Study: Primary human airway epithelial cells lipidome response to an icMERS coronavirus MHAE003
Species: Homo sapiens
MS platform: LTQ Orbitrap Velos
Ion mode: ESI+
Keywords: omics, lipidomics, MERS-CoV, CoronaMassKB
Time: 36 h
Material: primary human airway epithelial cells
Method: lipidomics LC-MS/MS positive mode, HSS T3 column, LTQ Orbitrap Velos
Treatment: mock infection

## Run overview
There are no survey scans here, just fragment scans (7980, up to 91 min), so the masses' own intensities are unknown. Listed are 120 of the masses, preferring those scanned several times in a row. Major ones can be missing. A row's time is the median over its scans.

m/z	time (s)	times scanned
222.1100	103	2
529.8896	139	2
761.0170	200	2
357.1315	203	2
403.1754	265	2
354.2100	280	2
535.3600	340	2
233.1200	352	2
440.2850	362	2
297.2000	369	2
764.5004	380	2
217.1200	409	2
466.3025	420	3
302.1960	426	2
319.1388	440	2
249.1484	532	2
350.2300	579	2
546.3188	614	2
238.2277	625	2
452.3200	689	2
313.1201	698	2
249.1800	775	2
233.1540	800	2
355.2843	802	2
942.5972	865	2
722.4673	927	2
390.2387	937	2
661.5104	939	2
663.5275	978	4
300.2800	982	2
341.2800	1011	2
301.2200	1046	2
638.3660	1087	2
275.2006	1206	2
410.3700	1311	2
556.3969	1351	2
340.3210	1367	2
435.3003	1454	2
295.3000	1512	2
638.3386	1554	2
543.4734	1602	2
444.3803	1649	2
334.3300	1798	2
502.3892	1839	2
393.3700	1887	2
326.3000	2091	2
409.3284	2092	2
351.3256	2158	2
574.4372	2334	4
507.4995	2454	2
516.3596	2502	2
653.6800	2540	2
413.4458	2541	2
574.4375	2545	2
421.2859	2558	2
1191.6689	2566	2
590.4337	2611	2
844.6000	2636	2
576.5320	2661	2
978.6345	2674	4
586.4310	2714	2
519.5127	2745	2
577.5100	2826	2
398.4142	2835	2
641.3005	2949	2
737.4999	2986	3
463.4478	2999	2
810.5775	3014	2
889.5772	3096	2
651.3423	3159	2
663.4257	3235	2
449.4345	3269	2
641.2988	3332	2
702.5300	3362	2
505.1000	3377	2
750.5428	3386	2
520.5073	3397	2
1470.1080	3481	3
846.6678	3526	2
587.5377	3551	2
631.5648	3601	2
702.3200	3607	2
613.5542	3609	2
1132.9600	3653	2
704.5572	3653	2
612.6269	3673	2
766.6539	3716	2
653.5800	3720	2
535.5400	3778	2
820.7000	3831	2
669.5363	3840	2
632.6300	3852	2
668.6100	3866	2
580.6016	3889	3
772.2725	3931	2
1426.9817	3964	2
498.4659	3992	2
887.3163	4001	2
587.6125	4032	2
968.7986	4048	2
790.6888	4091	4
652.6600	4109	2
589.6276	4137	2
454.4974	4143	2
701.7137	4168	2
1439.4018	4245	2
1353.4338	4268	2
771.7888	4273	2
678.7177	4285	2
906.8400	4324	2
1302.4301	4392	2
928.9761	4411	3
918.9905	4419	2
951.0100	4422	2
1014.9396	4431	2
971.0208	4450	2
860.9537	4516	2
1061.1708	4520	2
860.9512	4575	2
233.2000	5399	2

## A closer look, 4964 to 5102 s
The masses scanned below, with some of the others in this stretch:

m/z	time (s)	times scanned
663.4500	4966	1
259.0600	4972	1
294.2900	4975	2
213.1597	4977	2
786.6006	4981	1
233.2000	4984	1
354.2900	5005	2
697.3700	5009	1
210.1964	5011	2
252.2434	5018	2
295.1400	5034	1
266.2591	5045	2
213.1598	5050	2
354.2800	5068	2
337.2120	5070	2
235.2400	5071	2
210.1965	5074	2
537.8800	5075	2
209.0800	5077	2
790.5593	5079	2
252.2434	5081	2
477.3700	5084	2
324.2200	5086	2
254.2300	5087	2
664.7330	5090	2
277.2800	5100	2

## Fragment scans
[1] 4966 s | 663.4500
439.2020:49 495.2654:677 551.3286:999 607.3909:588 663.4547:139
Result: [M+H]+ of C42H63O4P, probably Tris(2,4-di-tert-butylphenyl)phosphate, CC(C)(C)c1ccc(OP(=O)(Oc2ccc(C(C)(C)C)cc2C(C)(C)C)Oc2ccc(C(C)(C)C)cc2C(C)(C)C)c(C(C)(C)C)c1. Class: Organic phosphoric acids and derivatives.
Peak formulas, by exact mass: 663.4547 C42H64O4P+ precursor; 607.3909 C38H56O4P+; 551.3286 C34H48O4P+; 495.2654 C30H40O4P+; 439.2020 C26H32O4P+
Chance of each structure for C42H63O4P [M+H]+: Tris(2,4-di-tert-butylphenyl)phosphate, CC(C)(C)c1ccc(OP(=O)(Oc2ccc(C(C)(C)C)cc2C(C)(C)C)Oc2ccc(C(C)(C)C)cc2C(C)(C)C)c(C(C)(C)C)c1 0.80; tris(3,5-ditert-butylphenyl) phosphate, CC(C)(C)c1cc(OP(=O)(Oc2cc(C(C)(C)C)cc(C(C)(C)C)c2)Oc2cc(C(C)(C)C)cc(C(C)(C)C)c2)cc(C(C)(C)C)c1 0.04; something else 0.16

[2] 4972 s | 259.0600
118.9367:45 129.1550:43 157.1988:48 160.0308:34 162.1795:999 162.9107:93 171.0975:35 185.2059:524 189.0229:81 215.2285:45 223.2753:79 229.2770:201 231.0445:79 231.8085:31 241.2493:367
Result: Ion formula probably C14H11O5+. This scan alone may not settle the call. Some main peaks are unassigned, so the spectrum may be mixed.

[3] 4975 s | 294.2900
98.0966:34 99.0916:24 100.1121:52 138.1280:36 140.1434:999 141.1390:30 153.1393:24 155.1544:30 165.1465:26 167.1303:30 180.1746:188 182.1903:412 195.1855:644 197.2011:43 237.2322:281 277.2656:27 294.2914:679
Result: C18H36N3+; most likely C18H35N3 as [M+H]+. No structure assigned.
Peak formulas, by exact mass: 294.2914 C18H36N3+ precursor; 237.2322 C15H29N2+; 197.2011 C12H25N2+; 195.1855 C12H23N2+; 182.1903 C12H24N+; 180.1746 C12H22N+; 140.1434 C9H18N+; 100.1121 C6H14N+

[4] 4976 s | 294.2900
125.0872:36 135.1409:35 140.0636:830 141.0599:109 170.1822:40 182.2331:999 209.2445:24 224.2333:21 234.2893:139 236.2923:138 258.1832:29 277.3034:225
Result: Ion formula C18H36N3+; adduct and structure open. This scan alone may not settle the call. Some main peaks are unassigned, so the spectrum may be mixed.

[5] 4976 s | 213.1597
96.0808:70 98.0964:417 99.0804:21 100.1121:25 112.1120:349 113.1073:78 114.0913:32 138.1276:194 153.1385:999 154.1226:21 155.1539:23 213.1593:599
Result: C11H21N2O2+; most likely C11H20N2O2 as [M+H]+. No structure assigned.
Peak formulas, by exact mass: 213.1593 C11H21N2O2+ precursor; 153.1385 C9H17N2+; 138.1276 C9H16N+; 113.1073 C6H13N2+; 112.1120 C7H14N+; 98.0964 C6H12N+; 96.0808 C6H10N+

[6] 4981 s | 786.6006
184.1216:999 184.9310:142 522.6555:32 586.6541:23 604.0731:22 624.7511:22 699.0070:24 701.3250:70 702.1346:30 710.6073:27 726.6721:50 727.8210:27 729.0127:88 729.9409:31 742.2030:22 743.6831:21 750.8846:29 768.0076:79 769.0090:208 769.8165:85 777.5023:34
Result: Ion formula probably C44H85NO8P+. Some main peaks are unassigned, so the spectrum may be mixed.

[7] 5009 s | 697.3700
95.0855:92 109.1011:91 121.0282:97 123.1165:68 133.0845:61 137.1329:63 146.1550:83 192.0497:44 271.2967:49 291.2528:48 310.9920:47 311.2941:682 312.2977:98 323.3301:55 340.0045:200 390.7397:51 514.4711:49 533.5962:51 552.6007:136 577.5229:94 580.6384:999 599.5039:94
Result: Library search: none. Formula: undetermined. Fragments with one fitting formula: 137.1329 C10H17+, 123.1165 C9H15+, 109.1011 C8H13+, 95.0855 C7H11+.

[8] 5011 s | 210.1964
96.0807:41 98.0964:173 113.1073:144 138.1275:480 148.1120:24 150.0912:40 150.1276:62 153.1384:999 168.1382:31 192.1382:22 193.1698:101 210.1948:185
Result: C12H24N3+; most likely C12H23N3 as [M+H]+. No structure assigned.
Peak formulas, by exact mass: 210.1948 C12H24N3+ precursor; 193.1698 C12H21N2+; 153.1384 C9H17N2+; 150.1276 C10H16N+; 138.1275 C9H16N+; 113.1073 C6H13N2+; 98.0964 C6H12N+; 96.0807 C6H10N+

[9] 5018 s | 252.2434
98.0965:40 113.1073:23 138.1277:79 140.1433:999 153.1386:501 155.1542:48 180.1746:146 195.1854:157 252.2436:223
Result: C15H30N3+; most likely C15H29N3 as [M+H]+. No structure assigned.
Peak formulas, by exact mass: 252.2436 C15H30N3+ precursor; 195.1854 C12H23N2+; 180.1746 C12H22N+; 155.1542 C9H19N2+; 153.1386 C9H17N2+; 140.1433 C9H18N+; 138.1277 C9H16N+; 98.0965 C6H12N+

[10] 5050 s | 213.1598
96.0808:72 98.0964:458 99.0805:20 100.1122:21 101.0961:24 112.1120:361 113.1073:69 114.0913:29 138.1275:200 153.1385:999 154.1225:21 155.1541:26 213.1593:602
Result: C11H21N2O2+; most likely C11H20N2O2 as [M+H]+. No structure assigned.
Peak formulas, by exact mass: 213.1593 C11H21N2O2+ precursor; 153.1385 C9H17N2+; 138.1275 C9H16N+; 113.1073 C6H13N2+; 112.1120 C7H14N+; 98.0964 C6H12N+; 96.0808 C6H10N+

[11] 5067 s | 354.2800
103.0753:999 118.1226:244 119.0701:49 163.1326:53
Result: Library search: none. Formula: undetermined. Fragments with one fitting formula: 163.1326 C8H19O3+, 118.1226 C6H16NO+.

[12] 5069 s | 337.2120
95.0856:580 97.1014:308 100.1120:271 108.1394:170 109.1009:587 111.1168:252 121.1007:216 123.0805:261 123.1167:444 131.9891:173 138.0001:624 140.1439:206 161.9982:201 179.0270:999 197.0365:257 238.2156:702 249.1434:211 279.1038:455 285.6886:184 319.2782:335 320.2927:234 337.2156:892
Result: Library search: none. Formula: undetermined. Fragments with one fitting formula: 140.1439 C9H18N+, 123.1167 C9H15+, 121.1007 C9H13+, 111.1168 C8H15+, 109.1009 C8H13+, 100.1120 C6H14N+, 97.1014 C7H13+, 95.0856 C7H11+.

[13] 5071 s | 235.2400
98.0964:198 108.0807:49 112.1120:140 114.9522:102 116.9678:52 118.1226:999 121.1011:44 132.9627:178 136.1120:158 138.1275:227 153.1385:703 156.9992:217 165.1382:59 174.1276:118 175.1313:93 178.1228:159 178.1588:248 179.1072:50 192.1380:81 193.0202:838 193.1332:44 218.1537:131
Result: The ion at 118.1226 would be the monomer if this is a proton-bound dimer. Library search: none. Formula: undetermined.

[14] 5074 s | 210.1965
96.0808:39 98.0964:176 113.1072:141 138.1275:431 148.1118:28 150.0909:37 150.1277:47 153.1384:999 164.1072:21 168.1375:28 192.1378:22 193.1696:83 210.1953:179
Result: C12H24N3+; most likely C12H23N3 as [M+H]+. No structure assigned.
Peak formulas, by exact mass: 210.1953 C12H24N3+ precursor; 193.1696 C12H21N2+; 153.1384 C9H17N2+; 150.1277 C10H16N+; 138.1275 C9H16N+; 113.1072 C6H13N2+; 98.0964 C6H12N+

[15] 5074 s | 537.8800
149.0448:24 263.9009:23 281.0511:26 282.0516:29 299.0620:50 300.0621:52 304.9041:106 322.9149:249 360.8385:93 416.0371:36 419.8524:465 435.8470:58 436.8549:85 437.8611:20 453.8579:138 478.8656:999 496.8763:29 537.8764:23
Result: Likely inorganic or metal-containing ion.

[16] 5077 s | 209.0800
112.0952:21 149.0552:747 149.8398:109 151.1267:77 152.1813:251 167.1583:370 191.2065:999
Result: Ion formula probably C11H13O4+. This scan alone may not settle the call. Some main peaks are unassigned, so the spectrum may be mixed.

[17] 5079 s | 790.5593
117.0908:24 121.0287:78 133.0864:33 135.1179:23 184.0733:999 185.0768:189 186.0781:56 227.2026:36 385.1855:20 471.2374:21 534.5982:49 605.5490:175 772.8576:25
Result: C42H81NO10P+; most likely C42H80NO10P as [M+H]+. No structure assigned. Class: Glycerophospholipids.
Peak formulas, by exact mass: 605.5490 C39H73O4+; 534.5982 C37H76N+; 184.0733 C5H15NO4P+; 121.0287 C7H5O2+

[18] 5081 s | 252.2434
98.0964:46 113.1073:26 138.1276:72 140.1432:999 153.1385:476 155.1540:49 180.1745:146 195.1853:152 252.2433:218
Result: C15H30N3+; most likely C15H29N3 as [M+H]+. No structure assigned.
Peak formulas, by exact mass: 252.2433 C15H30N3+ precursor; 195.1853 C12H23N2+; 180.1745 C12H22N+; 155.1540 C9H19N2+; 153.1385 C9H17N2+; 140.1432 C9H18N+; 138.1276 C9H16N+; 98.0964 C6H12N+

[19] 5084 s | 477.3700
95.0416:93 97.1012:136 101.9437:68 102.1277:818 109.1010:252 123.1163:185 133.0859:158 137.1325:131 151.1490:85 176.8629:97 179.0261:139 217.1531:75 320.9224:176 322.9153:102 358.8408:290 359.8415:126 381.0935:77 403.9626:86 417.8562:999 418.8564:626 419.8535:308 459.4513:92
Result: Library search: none. Formula: undetermined. Fragments with one fitting formula: 151.1490 C11H19+, 137.1325 C10H17+, 123.1163 C9H15+, 109.1010 C8H13+, 102.1277 C6H16N+, 97.1012 C7H13+.

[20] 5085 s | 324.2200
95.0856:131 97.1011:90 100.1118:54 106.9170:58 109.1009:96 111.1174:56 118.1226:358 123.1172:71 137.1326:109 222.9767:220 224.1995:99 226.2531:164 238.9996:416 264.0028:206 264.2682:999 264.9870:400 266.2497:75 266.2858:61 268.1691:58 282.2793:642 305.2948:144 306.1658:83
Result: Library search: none. Formula: undetermined. Fragments with one fitting formula: 137.1326 C10H17+, 123.1172 C9H15+, 118.1226 C6H16NO+, 111.1174 C8H15+, 109.1009 C8H13+, 100.1118 C6H14N+, 97.1011 C7H13+, 95.0856 C7H11+.

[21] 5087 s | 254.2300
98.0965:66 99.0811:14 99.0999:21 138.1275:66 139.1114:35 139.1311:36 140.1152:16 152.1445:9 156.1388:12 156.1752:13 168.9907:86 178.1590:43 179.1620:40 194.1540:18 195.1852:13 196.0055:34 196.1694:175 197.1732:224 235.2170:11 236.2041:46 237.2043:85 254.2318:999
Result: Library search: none. Formula: undetermined. Mass differences fit NH3 to 237.2043.

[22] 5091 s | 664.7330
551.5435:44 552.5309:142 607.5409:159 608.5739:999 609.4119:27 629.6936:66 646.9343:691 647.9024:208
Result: Likely inorganic or metal-containing ion.

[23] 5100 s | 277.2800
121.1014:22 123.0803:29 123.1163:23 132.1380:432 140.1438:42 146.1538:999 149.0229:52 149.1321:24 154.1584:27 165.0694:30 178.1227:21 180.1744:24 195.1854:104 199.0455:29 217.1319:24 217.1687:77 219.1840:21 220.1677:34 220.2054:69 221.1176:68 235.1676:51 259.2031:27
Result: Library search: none. Formula: undetermined.

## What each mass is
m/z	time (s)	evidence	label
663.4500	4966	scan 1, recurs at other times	likely Tris(2,4-di-tert-butylphenyl)phosphate, C42H63O4P [M+H]+, usually a lab contaminant (perhaps background, or a peak's tail)
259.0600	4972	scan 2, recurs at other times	tentatively C14H11O5+ (the spectrum may be mixed) (perhaps background, or a peak's tail)
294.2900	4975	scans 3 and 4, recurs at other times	probably C18H35N3 [M+H]+ (perhaps background, or a peak's tail)
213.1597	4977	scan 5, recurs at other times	probably C11H20N2O2 [M+H]+ (perhaps background, or a peak's tail)
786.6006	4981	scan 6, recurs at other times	tentatively C44H85NO8P+ (the spectrum may be mixed) (perhaps background, or a peak's tail)
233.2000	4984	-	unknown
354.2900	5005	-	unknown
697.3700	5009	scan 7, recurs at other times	unknown (perhaps background, or a peak's tail)
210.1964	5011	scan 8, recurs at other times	probably C12H23N3 [M+H]+ (perhaps background, or a peak's tail)
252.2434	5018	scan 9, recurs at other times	probably C15H29N3 [M+H]+ (perhaps background, or a peak's tail)
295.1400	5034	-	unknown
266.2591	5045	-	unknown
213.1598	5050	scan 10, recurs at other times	probably C11H20N2O2 [M+H]+ (perhaps background, or a peak's tail)
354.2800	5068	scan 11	unknown
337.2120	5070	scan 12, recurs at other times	unknown (perhaps background, or a peak's tail)
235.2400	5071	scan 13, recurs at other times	unknown (perhaps background, or a peak's tail)
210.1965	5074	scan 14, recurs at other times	probably C12H23N3 [M+H]+ (perhaps background, or a peak's tail)
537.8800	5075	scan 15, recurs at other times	probably an inorganic or metal-containing ion (perhaps background, or a peak's tail)
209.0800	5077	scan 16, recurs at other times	tentatively C11H13O4+ (the spectrum may be mixed) (perhaps background, or a peak's tail)
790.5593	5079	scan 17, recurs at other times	probably C42H80NO10P [M+H]+ (perhaps background, or a peak's tail)
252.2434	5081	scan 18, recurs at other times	probably C15H29N3 [M+H]+ (perhaps background, or a peak's tail)
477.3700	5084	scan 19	unknown
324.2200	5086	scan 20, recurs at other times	unknown (perhaps background, or a peak's tail)
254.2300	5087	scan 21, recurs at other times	unknown (perhaps background, or a peak's tail)
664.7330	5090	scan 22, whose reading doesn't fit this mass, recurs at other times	unknown (perhaps background, or a peak's tail)
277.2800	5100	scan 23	unknown